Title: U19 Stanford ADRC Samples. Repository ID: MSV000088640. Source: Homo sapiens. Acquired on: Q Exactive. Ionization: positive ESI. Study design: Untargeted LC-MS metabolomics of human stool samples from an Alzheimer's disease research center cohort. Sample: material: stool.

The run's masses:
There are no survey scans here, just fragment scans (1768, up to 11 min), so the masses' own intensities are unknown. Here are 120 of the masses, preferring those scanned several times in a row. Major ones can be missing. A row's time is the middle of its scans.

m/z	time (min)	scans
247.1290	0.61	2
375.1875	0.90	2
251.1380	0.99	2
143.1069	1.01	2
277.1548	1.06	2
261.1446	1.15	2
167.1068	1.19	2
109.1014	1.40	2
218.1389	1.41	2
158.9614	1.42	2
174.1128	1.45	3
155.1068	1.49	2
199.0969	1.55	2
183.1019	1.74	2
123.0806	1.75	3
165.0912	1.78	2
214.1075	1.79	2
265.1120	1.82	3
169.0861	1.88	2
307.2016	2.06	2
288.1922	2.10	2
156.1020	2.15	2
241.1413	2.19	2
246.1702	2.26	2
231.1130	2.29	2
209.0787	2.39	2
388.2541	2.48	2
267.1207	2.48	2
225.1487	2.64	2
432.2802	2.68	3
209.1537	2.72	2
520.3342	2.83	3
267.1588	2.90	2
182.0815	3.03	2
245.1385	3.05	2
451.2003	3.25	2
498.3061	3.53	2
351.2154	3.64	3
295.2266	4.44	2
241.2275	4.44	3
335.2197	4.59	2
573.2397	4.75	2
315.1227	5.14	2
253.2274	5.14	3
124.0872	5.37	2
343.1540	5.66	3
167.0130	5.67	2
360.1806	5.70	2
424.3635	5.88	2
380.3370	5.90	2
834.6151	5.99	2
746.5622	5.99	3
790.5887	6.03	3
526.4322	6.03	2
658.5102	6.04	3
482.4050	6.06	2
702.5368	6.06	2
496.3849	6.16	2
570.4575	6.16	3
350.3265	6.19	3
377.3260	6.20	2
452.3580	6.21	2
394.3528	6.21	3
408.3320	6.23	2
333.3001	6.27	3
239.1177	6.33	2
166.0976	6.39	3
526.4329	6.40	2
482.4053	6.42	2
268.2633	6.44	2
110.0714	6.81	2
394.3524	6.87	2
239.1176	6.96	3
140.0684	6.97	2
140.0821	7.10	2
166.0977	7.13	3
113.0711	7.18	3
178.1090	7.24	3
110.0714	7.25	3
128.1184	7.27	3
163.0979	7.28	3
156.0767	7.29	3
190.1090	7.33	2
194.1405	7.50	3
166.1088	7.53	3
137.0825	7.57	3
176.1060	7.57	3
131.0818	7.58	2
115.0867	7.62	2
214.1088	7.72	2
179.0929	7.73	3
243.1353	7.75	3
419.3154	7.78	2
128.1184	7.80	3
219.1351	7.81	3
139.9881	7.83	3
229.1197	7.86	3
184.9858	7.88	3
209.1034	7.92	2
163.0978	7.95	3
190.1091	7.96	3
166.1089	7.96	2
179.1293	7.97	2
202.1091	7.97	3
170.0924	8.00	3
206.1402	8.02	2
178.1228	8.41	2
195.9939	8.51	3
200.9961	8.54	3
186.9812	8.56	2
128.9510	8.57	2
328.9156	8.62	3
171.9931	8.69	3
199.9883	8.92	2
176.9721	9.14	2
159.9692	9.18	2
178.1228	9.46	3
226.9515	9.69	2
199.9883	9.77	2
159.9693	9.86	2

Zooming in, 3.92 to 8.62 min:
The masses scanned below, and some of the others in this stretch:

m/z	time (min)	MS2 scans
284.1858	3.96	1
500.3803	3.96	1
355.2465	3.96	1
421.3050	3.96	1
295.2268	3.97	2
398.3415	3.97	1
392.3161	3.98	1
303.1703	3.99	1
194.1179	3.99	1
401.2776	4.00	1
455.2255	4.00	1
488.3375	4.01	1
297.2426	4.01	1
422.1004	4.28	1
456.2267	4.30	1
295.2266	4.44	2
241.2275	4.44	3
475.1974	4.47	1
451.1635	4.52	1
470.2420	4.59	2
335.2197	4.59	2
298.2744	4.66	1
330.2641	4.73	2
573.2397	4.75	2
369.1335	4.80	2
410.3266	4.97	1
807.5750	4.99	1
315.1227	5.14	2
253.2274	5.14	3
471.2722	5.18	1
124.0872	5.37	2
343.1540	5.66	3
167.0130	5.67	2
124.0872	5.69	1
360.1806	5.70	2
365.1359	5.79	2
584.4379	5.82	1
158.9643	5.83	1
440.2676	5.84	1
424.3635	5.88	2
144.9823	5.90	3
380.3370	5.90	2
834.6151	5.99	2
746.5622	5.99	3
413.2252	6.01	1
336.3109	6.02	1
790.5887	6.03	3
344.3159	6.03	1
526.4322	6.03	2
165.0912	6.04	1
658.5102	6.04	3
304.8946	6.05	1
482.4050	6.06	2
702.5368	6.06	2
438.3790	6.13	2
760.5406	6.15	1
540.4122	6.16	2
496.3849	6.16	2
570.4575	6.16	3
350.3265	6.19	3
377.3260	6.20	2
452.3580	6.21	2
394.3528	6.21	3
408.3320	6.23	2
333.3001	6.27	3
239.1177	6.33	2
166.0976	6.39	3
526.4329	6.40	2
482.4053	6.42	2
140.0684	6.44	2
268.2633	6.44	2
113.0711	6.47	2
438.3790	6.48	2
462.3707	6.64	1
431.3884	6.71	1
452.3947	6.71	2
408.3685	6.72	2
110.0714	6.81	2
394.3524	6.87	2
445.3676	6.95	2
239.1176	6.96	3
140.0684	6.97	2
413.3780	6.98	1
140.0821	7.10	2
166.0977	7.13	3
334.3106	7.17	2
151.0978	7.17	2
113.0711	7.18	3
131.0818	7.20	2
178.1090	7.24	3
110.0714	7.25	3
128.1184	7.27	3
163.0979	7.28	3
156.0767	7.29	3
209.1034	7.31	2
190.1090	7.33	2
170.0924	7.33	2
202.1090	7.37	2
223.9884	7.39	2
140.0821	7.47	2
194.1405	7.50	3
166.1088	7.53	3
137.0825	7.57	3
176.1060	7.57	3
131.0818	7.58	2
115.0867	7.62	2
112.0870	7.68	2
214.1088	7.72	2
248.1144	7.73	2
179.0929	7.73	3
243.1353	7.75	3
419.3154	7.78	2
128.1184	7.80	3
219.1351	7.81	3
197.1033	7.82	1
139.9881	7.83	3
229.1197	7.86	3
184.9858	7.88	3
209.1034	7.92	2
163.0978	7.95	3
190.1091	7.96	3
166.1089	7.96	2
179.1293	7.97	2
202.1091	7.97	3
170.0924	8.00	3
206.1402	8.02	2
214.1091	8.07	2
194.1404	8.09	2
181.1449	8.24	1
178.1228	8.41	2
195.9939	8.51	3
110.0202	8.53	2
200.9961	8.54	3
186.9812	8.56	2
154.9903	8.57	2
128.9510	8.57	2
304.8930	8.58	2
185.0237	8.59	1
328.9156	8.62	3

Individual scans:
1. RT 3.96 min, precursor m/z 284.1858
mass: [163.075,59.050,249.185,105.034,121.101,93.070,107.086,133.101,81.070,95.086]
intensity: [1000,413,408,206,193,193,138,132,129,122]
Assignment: C15H26NO4+; most likely C15H22O4 as [M+NH4]+. No structure assigned.
Peak assignments:
  m/z 59.050 C3H7O+
  m/z 81.070 C6H9+
  m/z 93.070 C7H9+
  m/z 95.086 C7H11+
  m/z 105.034 C7H5O+
  m/z 107.086 C8H11+
  m/z 121.101 C9H13+
  m/z 133.101 C10H13+

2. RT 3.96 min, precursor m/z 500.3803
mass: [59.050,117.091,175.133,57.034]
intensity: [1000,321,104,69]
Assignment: Likely PPG (8), CC(O)COC(C)COC(C)COC(C)COC(C)COC(C)COC(C)COC(C)CO (C24H50O9, [M+NH4]+). Class: Organooxygen compounds.
Possible structures for C24H50O9 [M+NH4]+ (probability):
  PPG (8), CC(O)COC(C)COC(C)COC(C)COC(C)COC(C)COC(C)COC(C)CO 0.72
  CC(O)COC(C)COC(C)COC(C)COCC(C)OCC(C)OCC(C)OCC(C)O 0.06
  other 0.22
Peak assignments:
  m/z 57.034 C3H5O+
  m/z 59.050 C3H7O+
  m/z 117.091 C6H13O2+
  m/z 175.133 C9H19O3+

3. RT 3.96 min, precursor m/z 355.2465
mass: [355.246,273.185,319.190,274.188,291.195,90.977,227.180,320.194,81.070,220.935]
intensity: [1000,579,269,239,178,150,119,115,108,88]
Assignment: Composition C18H36NaO5+; not identified further. Another ion of the same compound would help confirm this.

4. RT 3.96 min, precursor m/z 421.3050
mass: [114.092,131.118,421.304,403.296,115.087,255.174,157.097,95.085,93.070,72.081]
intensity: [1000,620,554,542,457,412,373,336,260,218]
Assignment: Ranked ion formulas (unconfirmed): C24H41N2O4+ 0.73. The first would be C24H40N2O4 as [M+H]+. If C24H41N2O4+: fragments: 403.296 C24H39N2O3+, 157.097 C7H13N2O2+, 131.118 C6H15N2O+, 115.087 C5H11N2O+, 114.092 C6H12NO+, 95.085 C7H11+, 93.070 C7H9+, 72.081 C4H10N+. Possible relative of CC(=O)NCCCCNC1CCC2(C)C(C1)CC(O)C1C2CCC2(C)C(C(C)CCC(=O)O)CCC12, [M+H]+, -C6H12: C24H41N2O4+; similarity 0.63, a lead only.

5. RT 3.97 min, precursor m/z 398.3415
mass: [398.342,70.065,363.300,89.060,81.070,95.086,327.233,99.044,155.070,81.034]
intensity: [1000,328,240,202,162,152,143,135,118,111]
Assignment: [M+H]+ of C27H43NO; best candidate, uncertain: Solanidine, CC1CCC2C(C)C3C(CC4C5CC=C6CC(O)CCC6(C)C5CCC43C)N2C1. Class: Steroids and steroid derivatives. This scan alone may not settle the call.
Possible structures for C27H43NO [M+H]+ (probability):
  Solanidine, CC1CCC2C(C)C3C(CC4C5CC=C6CC(O)CCC6(C)C5CCC43C)N2C1 0.61
  CC1CCC2C(C)C3CCC4=C5CCC6CC(O)CCC6(C)C5CC4C3CN2C1 (in silico) 0.04
  other 0.35
Peak assignments:
  m/z 70.065 C4H8N+
  m/z 81.034 C5H5O+
  m/z 81.070 C6H9+
  m/z 95.086 C7H11+
  m/z 398.342 C27H44NO+ precursor

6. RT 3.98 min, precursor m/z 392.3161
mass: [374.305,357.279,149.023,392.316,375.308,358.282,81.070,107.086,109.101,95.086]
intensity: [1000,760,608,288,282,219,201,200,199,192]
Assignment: Tentatively CC(CCC(=O)O)C1CCC2C3C(O)CC4CC(N)CCC4(C)C3CCC12C or a related isomer (C24H41NO3, [M+H]+). Class: Steroids and steroid derivatives.
Possible structures for C24H41NO3 [M+H]+ (probability):
  CC(CCC(=O)O)C1CCC2C3C(O)CC4CC(N)CCC4(C)C3CCC12C 0.12
  CC(CCC(=O)O)C1CCC2C3CCC4CC(N)CCC4(C)C3CC(O)C12C 0.08
  other 0.80
Peak assignments:
  m/z 81.070 C6H9+
  m/z 95.086 C7H11+
  m/z 107.086 C8H11+
  m/z 109.101 C8H13+
  m/z 149.023 C8H5O3+
  m/z 357.279 C24H37O2+
  m/z 374.305 C24H40NO2+
  m/z 392.316 C24H42NO3+ precursor

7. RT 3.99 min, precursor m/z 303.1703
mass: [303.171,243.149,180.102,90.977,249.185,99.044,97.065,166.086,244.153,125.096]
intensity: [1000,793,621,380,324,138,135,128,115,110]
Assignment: C17H23N2O3+; most likely C17H22N2O3 as [M+H]+. No structure assigned. This scan alone may not settle the call.
Possible structures for C17H22N2O3 [M+H]+ (probability):
  CCC1=C(C)C(=O)NC1=Cc1[nH]c(C)c(CCC(=O)O)c1C 0.23
  other 0.77
Peak assignments:
  m/z 97.065 C6H9O+
  m/z 99.044 C5H7O2+
  m/z 125.096 C8H13O+
  m/z 166.086 C9H12NO2+
  m/z 180.102 C10H14NO2+
  m/z 243.149 C15H19N2O+
  m/z 303.171 C17H23N2O3+ precursor

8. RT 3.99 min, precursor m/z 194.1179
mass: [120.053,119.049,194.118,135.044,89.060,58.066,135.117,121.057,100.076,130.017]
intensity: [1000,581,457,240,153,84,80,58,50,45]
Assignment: Composition C11H16NO2+; not identified further. This scan alone may not settle the call.

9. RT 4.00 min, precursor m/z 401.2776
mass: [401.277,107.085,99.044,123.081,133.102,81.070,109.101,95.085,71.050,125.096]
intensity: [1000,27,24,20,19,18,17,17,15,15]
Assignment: C22H38N2NaO3+; most likely C22H38N2O3 as [M+Na]+. No structure assigned. Another ion of the same compound would help confirm this.
Peak assignments:
  m/z 71.050 C4H7O+
  m/z 81.070 C6H9+
  m/z 95.085 C7H11+
  m/z 99.044 C5H7O2+
  m/z 107.085 C8H11+
  m/z 109.101 C8H13+
  m/z 123.081 C8H11O+
  m/z 125.096 C8H13O+
  m/z 133.102 C10H13+
  m/z 401.277 C22H38N2NaO3+ precursor

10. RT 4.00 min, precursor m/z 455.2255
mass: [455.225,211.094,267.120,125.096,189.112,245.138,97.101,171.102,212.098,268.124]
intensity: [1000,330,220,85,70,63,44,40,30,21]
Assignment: Best ion formula, uncertain: C21H36NaO9+.
Peak assignments:
  m/z 97.101 C7H13+
  m/z 125.096 C8H13O+
  m/z 171.102 C9H15O3+
  m/z 189.112 C9H17O4+
  m/z 211.094 C9H16NaO4+
  m/z 245.138 C12H21O5+
  m/z 267.120 C12H20NaO5+
  m/z 455.225 C21H36NaO9+ precursor

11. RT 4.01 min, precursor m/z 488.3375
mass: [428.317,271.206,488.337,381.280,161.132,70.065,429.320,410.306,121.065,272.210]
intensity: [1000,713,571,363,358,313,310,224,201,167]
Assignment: C29H46NO5+; most likely C29H45NO5 as [M+H]+. No structure assigned. Class: Steroids and steroid derivatives.
Peak assignments:
  m/z 70.065 C4H8N+
  m/z 121.065 C8H9O+
  m/z 161.132 C12H17+
  m/z 271.206 C19H27O+
  m/z 381.280 C26H37O2+
  m/z 410.306 C27H40NO2+
  m/z 428.317 C27H42NO3+
  m/z 488.337 C29H46NO5+ precursor

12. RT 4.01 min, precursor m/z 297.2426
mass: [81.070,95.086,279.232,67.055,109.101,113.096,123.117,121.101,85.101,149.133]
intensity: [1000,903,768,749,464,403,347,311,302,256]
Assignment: A weak lead: FA 18:1;O2, C18H34O4, [M+H-H2O]+.
Peak assignments:
  m/z 67.055 C5H7+
  m/z 81.070 C6H9+
  m/z 85.101 C6H13+
  m/z 95.086 C7H11+
  m/z 109.101 C8H13+
  m/z 113.096 C7H13O+
  m/z 121.101 C9H13+
  m/z 123.117 C9H15+
  m/z 149.133 C11H17+
  m/z 279.232 C18H31O2+

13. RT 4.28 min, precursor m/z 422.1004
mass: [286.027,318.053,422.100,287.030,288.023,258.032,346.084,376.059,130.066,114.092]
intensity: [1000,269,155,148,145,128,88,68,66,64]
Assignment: Likely O-Des[2-aminoethyl]-O-carboxymethyl dehydroamlodipine, CCOC(=O)c1c(COCC(=O)O)nc(C)c(C(=O)OC)c1-c1ccccc1Cl (C20H20ClNO7, [M+H]+). Class: Benzene and substituted derivatives.
Possible structures for C20H20ClNO7 [M+H]+ (probability):
  O-Des[2-aminoethyl]-O-carboxymethyl dehydroamlodipine, CCOC(=O)c1c(COCC(=O)O)nc(C)c(C(=O)OC)c1-c1ccccc1Cl 0.89
  other 0.11
Peak assignments:
  m/z 114.092 C6H12NO+
  m/z 130.066 C9H8N+
  m/z 258.032 C14H9ClNO2+
  m/z 286.027 C15H9ClNO3+
  m/z 318.053 C16H13ClNO4+
  m/z 346.084 C18H17ClNO4+ (piece *Cc1nc(C)c(C(=O)OC)c(-c2ccccc2Cl)c1C(=O)OCC)
  m/z 376.059 C18H15ClNO6+
  m/z 422.100 C20H21ClNO7+ precursor

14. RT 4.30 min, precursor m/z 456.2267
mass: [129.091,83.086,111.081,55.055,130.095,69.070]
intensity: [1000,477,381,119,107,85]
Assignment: By mass alone: 129.091 C7H13O2+, 111.081 C7H11O+, 83.086 C6H11+, 69.070 C5H9+, 55.055 C4H7+. Ranked ion formulas (unconfirmed): C19H38NO9S+ 0.24.

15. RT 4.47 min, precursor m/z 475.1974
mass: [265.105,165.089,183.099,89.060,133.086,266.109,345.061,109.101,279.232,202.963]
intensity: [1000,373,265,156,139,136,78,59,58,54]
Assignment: C20H36NaO9S+; most likely C20H36O9S as [M+Na]+. No structure assigned. Class: Fatty Acyls.
Peak assignments:
  m/z 89.060 C4H9O2+
  m/z 109.101 C8H13+
  m/z 133.086 C6H13O3+
  m/z 165.089 C8H14NaO2+
  m/z 183.099 C8H16NaO3+
  m/z 202.963 C4H4NaO6S+
  m/z 265.105 C12H18NaO5+
  m/z 279.232 C18H31O2+
  m/z 345.061 C12H18NaO8S+

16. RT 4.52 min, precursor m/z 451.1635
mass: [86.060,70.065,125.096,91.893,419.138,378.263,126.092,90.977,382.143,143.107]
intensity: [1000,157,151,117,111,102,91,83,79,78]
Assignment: Best ion formula, uncertain: C22H28ClN2O6+.
Possible structures for C22H27ClN2O6 [M+H]+ (probability):
  N-acetylamlodipine, CCOC(=O)C1=C(COCCNC(C)=O)NC(C)=C(C(=O)OC)C1c1ccccc1Cl 0.10
  CCOC(=O)C1=C(COCCNC(C)=O)NC(C)=C(C(=O)OC)C1c1ccc(Cl)cc1 (in silico) 0.09
  other 0.81
Peak assignments:
  m/z 70.065 C4H8N+
  m/z 86.060 C4H8NO+
  m/z 125.096 C8H13O+
  m/z 126.092 C7H12NO+
  m/z 143.107 C8H15O2+
  m/z 382.143 C19H25ClNO5+
  m/z 419.138 C21H24ClN2O5+

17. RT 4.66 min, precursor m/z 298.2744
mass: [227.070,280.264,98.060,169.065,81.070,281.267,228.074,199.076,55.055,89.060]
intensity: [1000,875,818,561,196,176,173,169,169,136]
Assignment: Composition C18H36NO2+; not identified further. This scan alone may not settle the call.
Peak assignments:
  m/z 55.055 C4H7+
  m/z 81.070 C6H9+
  m/z 98.060 C5H8NO+
  m/z 280.264 C18H34NO+

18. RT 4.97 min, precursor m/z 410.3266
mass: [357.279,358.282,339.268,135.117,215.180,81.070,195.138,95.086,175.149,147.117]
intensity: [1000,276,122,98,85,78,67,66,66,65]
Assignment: C24H40O4, seen as [M+NH4]+. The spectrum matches Deoxycholic acid, CC(CCC(=O)O)C1CCC2C3CCC4CC(O)CCC4(C)C3CC(O)C12C (MSI level 2). The isomer ChenoDeoxyCholic acid (CC(CCC(=O)O)C1CCC2C3C(O)CC4CC(O)CCC4(C)C3CCC12C) fits about as well. (Lipids and lipid-like molecules > Steroids and steroid derivatives).
Peak assignments:
  m/z 81.070 C6H9+
  m/z 95.086 C7H11+
  m/z 135.117 C10H15+
  m/z 147.117 C11H15+
  m/z 175.149 C13H19+
  m/z 195.138 C12H19O2+
  m/z 215.180 C16H23+
  m/z 339.268 C24H35O+
  m/z 357.279 C24H37O2+

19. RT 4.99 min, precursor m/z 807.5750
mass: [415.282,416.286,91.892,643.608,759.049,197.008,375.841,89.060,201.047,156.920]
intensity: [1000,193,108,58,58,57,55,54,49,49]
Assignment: Appears at about the same time as scan 18, and the two masses fit one molecule, C24H40O4, as [M+NH4]+ there and [2M+Na]+ here. So this ion is probably C48H80NaO8+.
Peak assignments:
  m/z 197.008 C8H5O6+
  m/z 415.282 C24H40NaO4+

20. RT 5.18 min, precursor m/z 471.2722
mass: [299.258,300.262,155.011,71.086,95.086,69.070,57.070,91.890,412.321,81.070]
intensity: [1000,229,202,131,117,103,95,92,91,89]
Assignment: Probably LPG 15:0, C21H43O9P, as [M+H]+.
Peak assignments:
  m/z 57.070 C4H9+
  m/z 69.070 C5H9+
  m/z 71.086 C5H11+
  m/z 81.070 C6H9+
  m/z 95.086 C7H11+
  m/z 155.011 C3H8O5P+
  m/z 299.258 C18H35O3+

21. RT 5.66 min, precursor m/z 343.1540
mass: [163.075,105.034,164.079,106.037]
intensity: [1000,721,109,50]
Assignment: [M+H]+ of C20H22O5; best candidate, uncertain: Di(propylene glycol) dibenzoate, CC(COCC(C)OC(=O)c1ccccc1)OC(=O)c1ccccc1. Class: Benzene and substituted derivatives.
Possible structures for C20H22O5 [M+H]+ (probability):
  Di(propylene glycol) dibenzoate, CC(COCC(C)OC(=O)c1ccccc1)OC(=O)c1ccccc1 0.61
  2-(2-benzoyloxypropoxy)propyl benzoate, CC(COC(=O)c1ccccc1)OCC(C)OC(=O)c1ccccc1 0.11
  3-(3-benzoyloxypropoxy)propyl benzoate, O=C(OCCCOCCCOC(=O)c1ccccc1)c1ccccc1 0.10
  2-(1-benzoyloxypropan-2-yloxy)propyl benzoate, CC(COC(=O)c1ccccc1)OC(C)COC(=O)c1ccccc1 0.09
  other 0.09
Peak assignments:
  m/z 105.034 C7H5O+
  m/z 163.075 C10H11O2+

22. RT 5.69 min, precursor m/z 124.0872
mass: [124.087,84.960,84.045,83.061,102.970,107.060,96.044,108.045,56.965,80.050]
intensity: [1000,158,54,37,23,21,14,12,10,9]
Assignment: Best ion formula, uncertain: C6H10N3+. The call may need more than this one scan.

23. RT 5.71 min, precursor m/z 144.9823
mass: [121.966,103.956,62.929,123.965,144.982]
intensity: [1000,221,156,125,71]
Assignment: Likely inorganic or metal-containing ion.

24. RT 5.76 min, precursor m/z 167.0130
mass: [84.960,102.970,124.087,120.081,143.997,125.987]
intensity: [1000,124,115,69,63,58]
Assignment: Probably not a sample metabolite as such: calcium adduct ion, CaC5H7N2O2+.

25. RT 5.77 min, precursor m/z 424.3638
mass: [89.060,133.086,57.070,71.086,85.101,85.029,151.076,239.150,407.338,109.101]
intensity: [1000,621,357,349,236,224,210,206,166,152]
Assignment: Tentatively Laureth-5, CCCCCCCCCCCCOCCOCCOCCOCCOCCO or a related isomer (C22H46O6, [M+NH4]+). Class: Organooxygen compounds.
Peak assignments:
  m/z 57.070 C4H9+
  m/z 71.086 C5H11+
  m/z 85.029 C4H5O2+
  m/z 85.101 C6H13+
  m/z 109.101 C8H13+
  m/z 151.076 C9H11O2+
  m/z 239.150 C10H23O6+
  m/z 407.338 C22H47O6+

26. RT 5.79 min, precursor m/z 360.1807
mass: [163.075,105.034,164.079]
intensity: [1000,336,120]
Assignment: Appears at about the same time as scan 21, and together they fit one molecule, C20H22O5, as [M+H]+ there and [M+NH4]+ here. [M+NH4]+ of C20H22O5; best candidate, uncertain: Di(propylene glycol) dibenzoate, CC(COCC(C)OC(=O)c1ccccc1)OC(=O)c1ccccc1. Class: Benzene and substituted derivatives.
Possible structures for C20H22O5 [M+NH4]+ (probability):
  Di(propylene glycol) dibenzoate, CC(COCC(C)OC(=O)c1ccccc1)OC(=O)c1ccccc1 0.63
  2-(2-benzoyloxypropoxy)propyl benzoate, CC(COC(=O)c1ccccc1)OCC(C)OC(=O)c1ccccc1 0.14
  2-(1-benzoyloxypropan-2-yloxy)propyl benzoate, CC(COC(=O)c1ccccc1)OC(C)COC(=O)c1ccccc1 0.06
  3-(3-benzoyloxypropoxy)propyl benzoate, O=C(OCCCOCCCOC(=O)c1ccccc1)c1ccccc1 0.04
  other 0.13
Peak assignments:
  m/z 105.034 C7H5O+
  m/z 163.075 C10H11O2+

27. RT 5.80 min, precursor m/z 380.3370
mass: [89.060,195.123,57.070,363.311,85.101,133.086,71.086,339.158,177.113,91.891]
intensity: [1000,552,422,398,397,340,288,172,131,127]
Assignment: Likely 3,6,9,12-Tetraoxatetracosan-1-ol, CCCCCCCCCCCCOCCOCCOCCOCCO or a close isomer (C20H42O5, [M+NH4]+). Class: Organooxygen compounds.
Peak assignments:
  m/z 57.070 C4H9+
  m/z 71.086 C5H11+
  m/z 85.101 C6H13+
  m/z 195.123 C8H19O5+
  m/z 363.311 C20H43O5+

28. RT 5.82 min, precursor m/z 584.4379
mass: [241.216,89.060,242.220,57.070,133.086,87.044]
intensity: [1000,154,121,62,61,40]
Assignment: C29H62NO10+; most likely C29H58O10 as [M+NH4]+. No structure assigned. Class: Fatty Acyls. This scan alone may not settle the call.
Possible structures for C29H58O10 [M+NH4]+ (probability):
  CC(C)CCCCCCCCCC(=O)OCCOCCOCCOCCOCCOCCOCCOCCO 0.21
  CCCCCCCCCCCCC(=O)OCCOCCOCCOCCOCCOCCOCCOCCO (in silico) 0.10
  other 0.69
Peak assignments:
  m/z 57.070 C4H9+
  m/z 87.044 C4H7O2+
  m/z 89.060 C4H9O2+
  m/z 133.086 C6H13O3+
  m/z 241.216 C15H29O2+

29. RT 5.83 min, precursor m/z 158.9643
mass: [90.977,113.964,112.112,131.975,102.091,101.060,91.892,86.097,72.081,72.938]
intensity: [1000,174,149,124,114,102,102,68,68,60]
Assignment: Likely salt cluster ion. This scan alone may not settle the call.

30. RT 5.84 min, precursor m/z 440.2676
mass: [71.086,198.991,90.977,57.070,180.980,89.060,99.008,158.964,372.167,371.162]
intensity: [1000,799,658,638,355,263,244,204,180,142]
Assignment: [M+NH4]+ of C20H38O7S; best candidate, uncertain: Docusate, CCCCC(CC)COC(=O)CC(C(=O)OCC(CC)CCCC)S(=O)(=O)O.
Possible structures for C20H38O7S [M+NH4]+ (probability):
  Docusate, CCCCC(CC)COC(=O)CC(C(=O)OCC(CC)CCCC)S(=O)(=O)O 0.55
  1,4-di(octan-3-yloxy)-1,4-dioxobutane-2-sulfonic acid, CCCCCC(CC)OC(=O)CC(C(=O)OC(CC)CCCCC)S(=O)(=O)O 0.12
  1,4-di(octan-2-yloxy)-1,4-dioxobutane-2-sulfonic acid, CCCCCCC(C)OC(=O)CC(C(=O)OC(C)CCCCCC)S(=O)(=O)O 0.06
  1,4-bis(6-methylheptoxy)-1,4-dioxobutane-2-sulfonic acid, CC(C)CCCCCOC(=O)CC(C(=O)OCCCCCC(C)C)S(=O)(=O)O 0.04
  CC(COC(=O)CC(C(=O)OCC(C)CC(C)(C)C)S(=O)(=O)O)CC(C)(C)C 0.04
  other 0.19
Peak assignments:
  m/z 57.070 C4H9+
  m/z 71.086 C5H11+
  m/z 89.060 C4H9O2+
  m/z 99.008 C4H3O3+
  m/z 180.980 C4H5O6S+
  m/z 198.991 C4H7O7S+

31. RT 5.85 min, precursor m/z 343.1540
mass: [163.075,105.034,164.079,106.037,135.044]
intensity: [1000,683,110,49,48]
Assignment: [M+H]+ of C20H22O5; best candidate, uncertain: Di(propylene glycol) dibenzoate, CC(COCC(C)OC(=O)c1ccccc1)OC(=O)c1ccccc1. Class: Benzene and substituted derivatives.
Possible structures for C20H22O5 [M+H]+ (probability):
  Di(propylene glycol) dibenzoate, CC(COCC(C)OC(=O)c1ccccc1)OC(=O)c1ccccc1 0.61
  2-(2-benzoyloxypropoxy)propyl benzoate, CC(COC(=O)c1ccccc1)OCC(C)OC(=O)c1ccccc1 0.11
  3-(3-benzoyloxypropoxy)propyl benzoate, O=C(OCCCOCCCOC(=O)c1ccccc1)c1ccccc1 0.10
  2-(1-benzoyloxypropan-2-yloxy)propyl benzoate, CC(COC(=O)c1ccccc1)OC(C)COC(=O)c1ccccc1 0.09
  other 0.09
Peak assignments:
  m/z 105.034 C7H5O+
  m/z 135.044 C8H7O2+
  m/z 163.075 C10H11O2+

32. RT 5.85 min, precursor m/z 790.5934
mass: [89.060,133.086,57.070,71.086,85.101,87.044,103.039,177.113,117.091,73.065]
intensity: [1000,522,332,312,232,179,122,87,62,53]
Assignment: By mass alone: 133.086 C6H13O3+, 117.091 C6H13O2+, 103.039 C4H7O3+, 89.060 C4H9O2+, 87.044 C4H7O2+, 85.101 C6H13+, 73.065 C4H9O+, 71.086 C5H11+, 57.070 C4H9+. Often a marker: 133.086 (polyethylene glycol unit), 89.060 (polyethylene glycol unit); isomers are possible.

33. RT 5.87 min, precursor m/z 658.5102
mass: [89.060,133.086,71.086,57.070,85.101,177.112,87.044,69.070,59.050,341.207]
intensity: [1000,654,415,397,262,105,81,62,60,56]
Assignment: Tentatively C13-Alcohol-10-ethoxylate, CCCCCCCCCCCCCOCCOCCOCCOCCOCCOCCOCCOCCOCCOCCO or a related isomer (C33H68O11, [M+NH4]+). Class: Organooxygen compounds.
Possible structures for C33H68O11 [M+NH4]+ (probability):
  C13-Alcohol-10-ethoxylate, CCCCCCCCCCCCCOCCOCCOCCOCCOCCOCCOCCOCCOCCOCCO 0.38
  CC(C)CCCCCCCCCCOCCOCCOCCOCCOCCOCCOCCOCCOCCOCCO 0.04
  other 0.58
Peak assignments:
  m/z 57.070 C4H9+
  m/z 59.050 C3H7O+
  m/z 69.070 C5H9+
  m/z 71.086 C5H11+
  m/z 85.101 C6H13+
  m/z 87.044 C4H7O2+
  m/z 89.060 C4H9O2+
  m/z 133.086 C6H13O3+
  m/z 177.112 C8H17O4+

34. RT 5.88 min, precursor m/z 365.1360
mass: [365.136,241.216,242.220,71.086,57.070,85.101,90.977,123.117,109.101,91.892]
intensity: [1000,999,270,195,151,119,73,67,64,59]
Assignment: Best ion formula, uncertain: C20H22NaO5+. This scan alone may not settle the call.

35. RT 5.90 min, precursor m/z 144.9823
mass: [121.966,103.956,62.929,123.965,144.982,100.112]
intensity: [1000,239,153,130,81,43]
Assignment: Likely inorganic or metal-containing ion.

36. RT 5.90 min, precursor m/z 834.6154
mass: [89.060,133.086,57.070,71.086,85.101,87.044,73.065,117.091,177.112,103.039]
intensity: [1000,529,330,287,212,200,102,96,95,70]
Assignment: C41H88NO15+; most likely C41H84O15 as [M+NH4]+. No structure assigned. Class: Organooxygen compounds.
Possible structures for C41H84O15 [M+NH4]+ (probability):
  CCCCCCCCCCCCCOCCOCCOCCOCCOCCOCCOCCOCCOCCOCCOCCOCCOCCOCCO 0.28
  CC(C)CCCCCCCCCCOCCOCCOCCOCCOCCOCCOCCOCCOCCOCCOCCOCCOCCOCCO 0.06
  other 0.66
Peak assignments:
  m/z 57.070 C4H9+
  m/z 71.086 C5H11+
  m/z 73.065 C4H9O+
  m/z 85.101 C6H13+
  m/z 87.044 C4H7O2+
  m/z 89.060 C4H9O2+
  m/z 103.039 C4H7O3+
  m/z 117.091 C6H13O2+
  m/z 133.086 C6H13O3+
  m/z 177.112 C8H17O4+

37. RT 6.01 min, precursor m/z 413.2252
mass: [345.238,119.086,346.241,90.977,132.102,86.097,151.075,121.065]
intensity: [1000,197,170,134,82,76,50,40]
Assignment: By mass alone: 132.102 C6H14NO2+, 119.086 C9H11+, 86.097 C5H12N+.

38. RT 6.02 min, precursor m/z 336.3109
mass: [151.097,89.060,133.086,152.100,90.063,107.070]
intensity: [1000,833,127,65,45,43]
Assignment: Likely Triethylene Glycol Monododecyl Ether, CCCCCCCCCCCCOCCOCCOCCO or a close isomer (C18H38O4, [M+NH4]+). Class: Organooxygen compounds.
Peak assignments:
  m/z 107.070 C4H11O3+
  m/z 151.097 C6H15O4+

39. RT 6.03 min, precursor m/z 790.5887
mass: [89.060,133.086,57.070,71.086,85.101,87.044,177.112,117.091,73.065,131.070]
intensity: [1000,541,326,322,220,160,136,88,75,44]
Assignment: C39H84NO14+; most likely C39H80O14 as [M+NH4]+. No structure assigned. Class: Organooxygen compounds.
Possible structures for C39H80O14 [M+NH4]+ (probability):
  CCCCCCCCCCCCCOCCOCCOCCOCCOCCOCCOCCOCCOCCOCCOCCOCCOCCO 0.26
  CC(C)CCCCCCCCCCOCCOCCOCCOCCOCCOCCOCCOCCOCCOCCOCCOCCOCCO 0.05
  other 0.69
Peak assignments:
  m/z 57.070 C4H9+
  m/z 71.086 C5H11+
  m/z 73.065 C4H9O+
  m/z 85.101 C6H13+
  m/z 87.044 C4H7O2+
  m/z 89.060 C4H9O2+
  m/z 117.091 C6H13O2+
  m/z 131.070 C6H11O3+
  m/z 133.086 C6H13O3+
  m/z 177.112 C8H17O4+

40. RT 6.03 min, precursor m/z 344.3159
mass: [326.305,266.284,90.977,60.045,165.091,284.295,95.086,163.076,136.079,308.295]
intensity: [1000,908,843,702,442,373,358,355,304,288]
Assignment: Probably Cer 20:0;O2, C20H41NO3, as [M+H]+.
Peak assignments:
  m/z 60.045 C2H6NO+
  m/z 95.086 C7H11+
  m/z 266.284 C18H36N+
  m/z 284.295 C18H38NO+
  m/z 308.295 C20H38NO+
  m/z 326.305 C20H40NO2+

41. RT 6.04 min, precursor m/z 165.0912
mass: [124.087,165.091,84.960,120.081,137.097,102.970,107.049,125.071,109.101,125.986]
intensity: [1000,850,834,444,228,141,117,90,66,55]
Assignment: Losses from the precursor: CO to 137.097. By mass alone: 137.097 C9H13O+, 125.071 C6H9N2O+, 124.087 C6H10N3+, 120.081 C8H10N+, 109.101 C8H13+, 107.049 C7H7O+. Often a marker: 120.081 (phenylalanine immonium); isomers are possible.

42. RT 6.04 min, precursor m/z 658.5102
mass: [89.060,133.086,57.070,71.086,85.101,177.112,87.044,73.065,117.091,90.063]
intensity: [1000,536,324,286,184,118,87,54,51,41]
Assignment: Tentatively C13-Alcohol-10-ethoxylate, CCCCCCCCCCCCCOCCOCCOCCOCCOCCOCCOCCOCCOCCOCCO or a related isomer (C33H68O11, [M+NH4]+). Class: Organooxygen compounds.
Possible structures for C33H68O11 [M+NH4]+ (probability):
  C13-Alcohol-10-ethoxylate, CCCCCCCCCCCCCOCCOCCOCCOCCOCCOCCOCCOCCOCCOCCO 0.38
  CC(C)CCCCCCCCCCOCCOCCOCCOCCOCCOCCOCCOCCOCCOCCO 0.04
  other 0.58
Peak assignments:
  m/z 57.070 C4H9+
  m/z 71.086 C5H11+
  m/z 73.065 C4H9O+
  m/z 85.101 C6H13+
  m/z 87.044 C4H7O2+
  m/z 89.060 C4H9O2+
  m/z 117.091 C6H13O2+
  m/z 133.086 C6H13O3+
  m/z 177.112 C8H17O4+

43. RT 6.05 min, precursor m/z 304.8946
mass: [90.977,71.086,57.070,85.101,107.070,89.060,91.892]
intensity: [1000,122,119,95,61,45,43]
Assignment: By mass alone: 85.101 C6H13+, 71.086 C5H11+, 57.070 C4H9+.

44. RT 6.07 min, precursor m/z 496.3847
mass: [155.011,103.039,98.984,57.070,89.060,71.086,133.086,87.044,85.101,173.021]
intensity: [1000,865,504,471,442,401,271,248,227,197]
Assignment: C25H54NO8+; most likely C25H50O8 as [M+NH4]+. No structure assigned.
Possible structures for C25H50O8 [M+NH4]+ (probability):
  CCCCCCCCCCCCCOCCOCCOCCOCCOCCOCC(=O)O 0.11
  CCCCCCCCCCCCCOC(=O)COCCOCCOCCOCCOCCO (in silico) 0.07
  other 0.82
Peak assignments:
  m/z 57.070 C4H9+
  m/z 71.086 C5H11+
  m/z 85.101 C6H13+
  m/z 87.044 C4H7O2+
  m/z 89.060 C4H9O2+
  m/z 103.039 C4H7O3+
  m/z 133.086 C6H13O3+

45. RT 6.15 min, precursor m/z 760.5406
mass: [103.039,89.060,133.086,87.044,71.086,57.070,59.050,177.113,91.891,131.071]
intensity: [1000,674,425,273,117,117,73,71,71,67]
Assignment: Tentatively CCCCCCCCCCCCCOCCOCCOCCOCCOCCOCCOCCOCCOCCOCCOCCOCC(=O)O or a related isomer (C37H74O14, [M+NH4]+). Class: Carboxylic acids and derivatives.
Peak assignments:
  m/z 57.070 C4H9+
  m/z 59.050 C3H7O+
  m/z 71.086 C5H11+
  m/z 87.044 C4H7O2+
  m/z 89.060 C4H9O2+
  m/z 103.039 C4H7O3+
  m/z 131.071 C6H11O3+
  m/z 133.086 C6H13O3+
  m/z 177.113 C8H17O4+

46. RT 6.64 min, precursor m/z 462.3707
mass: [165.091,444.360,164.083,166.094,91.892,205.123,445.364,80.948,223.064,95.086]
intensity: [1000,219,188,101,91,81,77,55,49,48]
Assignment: Losses from the precursor: H2O to 444.360. Ranked ion formulas (unconfirmed): C25H53NO4P+ 0.62; C27H48N3O3+ 0.36. The first would be C25H52NO4P as [M+H]+. If C25H53NO4P+: peaks explained: 444.360 C25H51NO3P+, 95.086 C7H11+.

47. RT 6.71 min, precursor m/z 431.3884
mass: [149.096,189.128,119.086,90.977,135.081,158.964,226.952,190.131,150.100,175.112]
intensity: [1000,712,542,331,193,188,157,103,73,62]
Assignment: Composition C29H51O2+; not identified further.
Peak assignments:
  m/z 119.086 C9H11+
  m/z 135.081 C9H11O+
  m/z 149.096 C10H13O+
  m/z 175.112 C12H15O+
  m/z 189.128 C13H17O+

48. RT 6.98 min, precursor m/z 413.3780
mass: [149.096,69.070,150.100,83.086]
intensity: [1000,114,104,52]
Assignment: Composition C29H49O+; not identified further. Class: Prenol lipids.
Peak assignments:
  m/z 69.070 C5H9+
  m/z 83.086 C6H11+
  m/z 149.096 C10H13O+

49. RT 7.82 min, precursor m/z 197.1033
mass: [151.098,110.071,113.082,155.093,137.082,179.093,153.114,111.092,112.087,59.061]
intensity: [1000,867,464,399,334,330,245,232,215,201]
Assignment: Best ion formula, uncertain: C8H13N4O2+.
Peak assignments:
  m/z 59.061 C2H7N2+
  m/z 110.071 C5H8N3+
  m/z 111.092 C6H11N2+
  m/z 112.087 C5H10N3+
  m/z 113.082 C4H9N4+
  m/z 137.082 C6H9N4+
  m/z 151.098 C7H11N4+
  m/z 153.114 C7H13N4+
  m/z 155.093 C6H11N4O+
  m/z 179.093 C8H11N4O+

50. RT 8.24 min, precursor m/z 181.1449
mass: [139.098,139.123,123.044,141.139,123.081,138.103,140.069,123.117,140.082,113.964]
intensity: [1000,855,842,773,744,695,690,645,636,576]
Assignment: Composition C9H17N4+; not identified further.
Peak assignments:
  m/z 138.103 C7H12N3+
  m/z 139.098 C6H11N4+
  m/z 139.123 C8H15N2+
  m/z 141.139 C8H17N2+

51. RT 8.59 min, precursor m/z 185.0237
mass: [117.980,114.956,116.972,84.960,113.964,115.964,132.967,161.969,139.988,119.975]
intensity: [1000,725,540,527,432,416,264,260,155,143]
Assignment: Likely inorganic or metal-containing ion.

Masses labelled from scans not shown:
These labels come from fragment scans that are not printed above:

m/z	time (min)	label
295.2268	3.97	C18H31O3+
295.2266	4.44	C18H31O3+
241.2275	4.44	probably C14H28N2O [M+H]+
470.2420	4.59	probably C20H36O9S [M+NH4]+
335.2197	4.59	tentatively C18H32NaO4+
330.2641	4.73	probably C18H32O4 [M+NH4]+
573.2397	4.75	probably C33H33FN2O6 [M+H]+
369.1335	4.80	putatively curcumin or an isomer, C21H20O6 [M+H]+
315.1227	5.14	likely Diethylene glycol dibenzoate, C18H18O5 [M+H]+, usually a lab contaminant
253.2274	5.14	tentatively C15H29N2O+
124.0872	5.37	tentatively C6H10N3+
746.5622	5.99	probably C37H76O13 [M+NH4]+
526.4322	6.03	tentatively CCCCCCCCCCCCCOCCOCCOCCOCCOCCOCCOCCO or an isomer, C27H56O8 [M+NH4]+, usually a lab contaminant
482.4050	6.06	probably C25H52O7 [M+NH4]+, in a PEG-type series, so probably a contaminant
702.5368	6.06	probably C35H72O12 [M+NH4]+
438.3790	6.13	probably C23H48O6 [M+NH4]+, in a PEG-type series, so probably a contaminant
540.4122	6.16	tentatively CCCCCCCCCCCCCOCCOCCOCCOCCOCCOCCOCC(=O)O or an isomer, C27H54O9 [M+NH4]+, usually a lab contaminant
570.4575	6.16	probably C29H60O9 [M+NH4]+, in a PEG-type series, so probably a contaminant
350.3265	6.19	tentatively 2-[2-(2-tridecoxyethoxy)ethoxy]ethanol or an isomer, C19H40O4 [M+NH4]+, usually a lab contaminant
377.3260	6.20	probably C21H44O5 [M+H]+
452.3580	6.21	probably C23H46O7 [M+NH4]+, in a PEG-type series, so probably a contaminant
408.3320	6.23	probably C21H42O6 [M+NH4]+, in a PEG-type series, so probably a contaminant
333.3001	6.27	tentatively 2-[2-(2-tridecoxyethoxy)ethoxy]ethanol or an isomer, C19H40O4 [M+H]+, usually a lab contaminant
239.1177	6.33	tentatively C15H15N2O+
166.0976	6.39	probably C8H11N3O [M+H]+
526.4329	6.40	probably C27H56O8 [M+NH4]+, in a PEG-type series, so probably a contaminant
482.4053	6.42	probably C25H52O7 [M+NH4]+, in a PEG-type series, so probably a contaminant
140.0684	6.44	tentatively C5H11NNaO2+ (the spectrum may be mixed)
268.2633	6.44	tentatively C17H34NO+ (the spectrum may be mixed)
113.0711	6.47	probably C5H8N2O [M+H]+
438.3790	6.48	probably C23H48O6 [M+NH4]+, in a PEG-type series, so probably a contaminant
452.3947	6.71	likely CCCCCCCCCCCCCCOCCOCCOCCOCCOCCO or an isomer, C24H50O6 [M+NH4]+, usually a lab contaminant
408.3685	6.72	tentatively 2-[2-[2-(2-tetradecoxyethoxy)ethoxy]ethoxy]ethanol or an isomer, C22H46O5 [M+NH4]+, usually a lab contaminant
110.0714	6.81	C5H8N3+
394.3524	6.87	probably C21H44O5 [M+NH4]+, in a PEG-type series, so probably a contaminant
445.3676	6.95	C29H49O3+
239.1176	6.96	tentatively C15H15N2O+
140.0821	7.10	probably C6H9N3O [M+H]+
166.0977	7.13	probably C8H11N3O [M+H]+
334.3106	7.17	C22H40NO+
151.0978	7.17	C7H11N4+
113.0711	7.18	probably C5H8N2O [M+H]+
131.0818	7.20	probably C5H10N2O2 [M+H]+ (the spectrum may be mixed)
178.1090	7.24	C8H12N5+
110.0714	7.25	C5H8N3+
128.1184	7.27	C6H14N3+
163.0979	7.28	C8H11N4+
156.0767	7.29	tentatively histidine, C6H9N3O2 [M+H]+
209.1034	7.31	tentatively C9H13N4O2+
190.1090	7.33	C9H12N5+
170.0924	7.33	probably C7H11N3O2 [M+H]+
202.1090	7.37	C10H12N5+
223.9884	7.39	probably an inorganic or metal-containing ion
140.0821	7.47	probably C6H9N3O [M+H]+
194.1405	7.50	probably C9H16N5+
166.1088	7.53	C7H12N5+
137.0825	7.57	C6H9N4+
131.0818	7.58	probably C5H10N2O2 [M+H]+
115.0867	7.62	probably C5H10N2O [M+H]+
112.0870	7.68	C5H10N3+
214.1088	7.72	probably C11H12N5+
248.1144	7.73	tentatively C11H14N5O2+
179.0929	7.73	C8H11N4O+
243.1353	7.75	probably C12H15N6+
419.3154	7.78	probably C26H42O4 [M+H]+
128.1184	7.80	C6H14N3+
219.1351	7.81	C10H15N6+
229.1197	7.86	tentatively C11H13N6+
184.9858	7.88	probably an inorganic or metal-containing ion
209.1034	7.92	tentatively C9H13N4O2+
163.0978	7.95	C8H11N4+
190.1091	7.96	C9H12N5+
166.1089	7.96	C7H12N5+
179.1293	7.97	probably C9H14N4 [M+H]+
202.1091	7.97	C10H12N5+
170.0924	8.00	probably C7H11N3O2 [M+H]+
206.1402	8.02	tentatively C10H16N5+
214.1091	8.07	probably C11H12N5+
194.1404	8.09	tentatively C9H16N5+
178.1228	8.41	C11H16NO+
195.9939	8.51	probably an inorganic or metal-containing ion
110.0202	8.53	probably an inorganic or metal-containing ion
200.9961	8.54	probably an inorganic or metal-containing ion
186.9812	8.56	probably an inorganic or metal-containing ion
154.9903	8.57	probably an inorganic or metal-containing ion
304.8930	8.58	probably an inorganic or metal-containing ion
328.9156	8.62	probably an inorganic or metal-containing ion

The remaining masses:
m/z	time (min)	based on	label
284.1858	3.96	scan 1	probably C15H22O4 [M+NH4]+
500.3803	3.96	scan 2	likely PPG (8), C24H50O9 [M+NH4]+, usually a lab contaminant
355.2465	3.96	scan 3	probably C18H36NaO5+
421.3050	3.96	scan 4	unknown
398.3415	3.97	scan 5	tentatively Solanidine, C27H43NO [M+H]+
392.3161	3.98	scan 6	tentatively CC(CCC(=O)O)C1CCC2C3C(O)CC4CC(N)CCC4(C)C3CCC12C or an isomer, C24H41NO3 [M+H]+
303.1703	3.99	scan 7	probably C17H22N2O3 [M+H]+
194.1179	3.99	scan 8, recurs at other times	probably C11H16NO2+ (perhaps background, or a peak's tail)
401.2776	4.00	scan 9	probably C22H38N2O3 [M+Na]+
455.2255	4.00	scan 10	tentatively C21H36NaO9+
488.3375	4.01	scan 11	probably C29H45NO5 [M+H]+
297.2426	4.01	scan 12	tentatively FA 18:1;O2, C18H34O4 [M+H-H2O]+
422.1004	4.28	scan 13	likely O-Des[2-aminoethyl]-O-carboxymethyl dehydroamlodipine, C20H20ClNO7 [M+H]+
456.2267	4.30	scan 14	unknown
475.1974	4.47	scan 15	probably C20H36O9S [M+Na]+
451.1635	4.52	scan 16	tentatively C22H28ClN2O6+
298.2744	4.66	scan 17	probably C18H36NO2+
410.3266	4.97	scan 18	putatively Deoxycholic acid or an isomer, C24H40O4 [M+NH4]+
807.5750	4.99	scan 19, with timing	probably [2M+Na]+ of the molecule that gives 410.3266 (putatively Deoxycholic acid or an isomer)
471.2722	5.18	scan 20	likely LPG 15:0, C21H43O9P [M+H]+
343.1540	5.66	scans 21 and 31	tentatively Di(propylene glycol) dibenzoate, C20H22O5 [M+H]+, usually a lab contaminant
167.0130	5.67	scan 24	probably a calcium adduct ion
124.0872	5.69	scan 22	tentatively C6H10N3+
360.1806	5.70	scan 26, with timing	probably [M+NH4]+ of the molecule that gives 343.1540 (tentatively Di(propylene glycol) dibenzoate), usually a lab contaminant
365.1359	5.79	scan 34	tentatively C20H22NaO5+
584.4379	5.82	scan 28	probably C29H58O10 [M+NH4]+, in a PEG-type series, so probably a contaminant
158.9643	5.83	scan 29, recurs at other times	probably a salt cluster ion (perhaps background, or a peak's tail)
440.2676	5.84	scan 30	tentatively Docusate, C20H38O7S [M+NH4]+, usually a lab contaminant
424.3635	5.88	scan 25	tentatively Laureth-5 or an isomer, C22H46O6 [M+NH4]+, usually a lab contaminant
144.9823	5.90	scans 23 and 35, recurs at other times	probably an inorganic or metal-containing ion (perhaps background, or a peak's tail)
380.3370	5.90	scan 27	likely 3,6,9,12-Tetraoxatetracosan-1-ol or an isomer, C20H42O5 [M+NH4]+, usually a lab contaminant
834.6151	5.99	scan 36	probably C41H84O15 [M+NH4]+
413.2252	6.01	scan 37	unknown
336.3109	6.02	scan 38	likely Triethylene Glycol Monododecyl Ether or an isomer, C18H38O4 [M+NH4]+, usually a lab contaminant
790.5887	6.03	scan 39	probably C39H80O14 [M+NH4]+
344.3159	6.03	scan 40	likely Cer 20:0;O2, C20H41NO3 [M+H]+
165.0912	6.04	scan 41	unknown
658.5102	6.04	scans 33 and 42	tentatively C13-Alcohol-10-ethoxylate or an isomer, C33H68O11 [M+NH4]+, usually a lab contaminant
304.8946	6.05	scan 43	unknown
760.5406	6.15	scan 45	tentatively CCCCCCCCCCCCCOCCOCCOCCOCCOCCOCCOCCOCCOCCOCCOCCOCC(=O)O or an isomer, C37H74O14 [M+NH4]+, usually a lab contaminant
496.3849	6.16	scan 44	probably C25H50O8 [M+NH4]+, in a PEG-type series, so probably a contaminant
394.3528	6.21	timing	probably [M+NH4]+ of the molecule that gives 377.3260 (C21H44O5)
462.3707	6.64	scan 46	unknown
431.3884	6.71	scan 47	C29H51O2+
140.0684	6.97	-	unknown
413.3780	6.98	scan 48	C29H49O+
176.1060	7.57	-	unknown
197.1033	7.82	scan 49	tentatively C8H13N4O2+
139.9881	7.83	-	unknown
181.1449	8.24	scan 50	C9H17N4+
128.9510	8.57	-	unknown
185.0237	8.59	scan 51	probably an inorganic or metal-containing ion

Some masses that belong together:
- At 4.97 min, 2 masses probably come from one molecule, putatively Deoxycholic acid or an isomer (C24H40O4): 410.3266 [M+NH4]+ and 807.5750 [2M+Na]+.
- At 5.66 min, 2 masses probably come from one molecule, tentatively Di(propylene glycol) dibenzoate (C20H22O5), usually a lab contaminant: 343.1540 [M+H]+ and 360.1806 [M+NH4]+.
- At 6.20 min, 2 masses probably come from one molecule, C21H44O5: 377.3260 [M+H]+ and 394.3528 [M+NH4]+.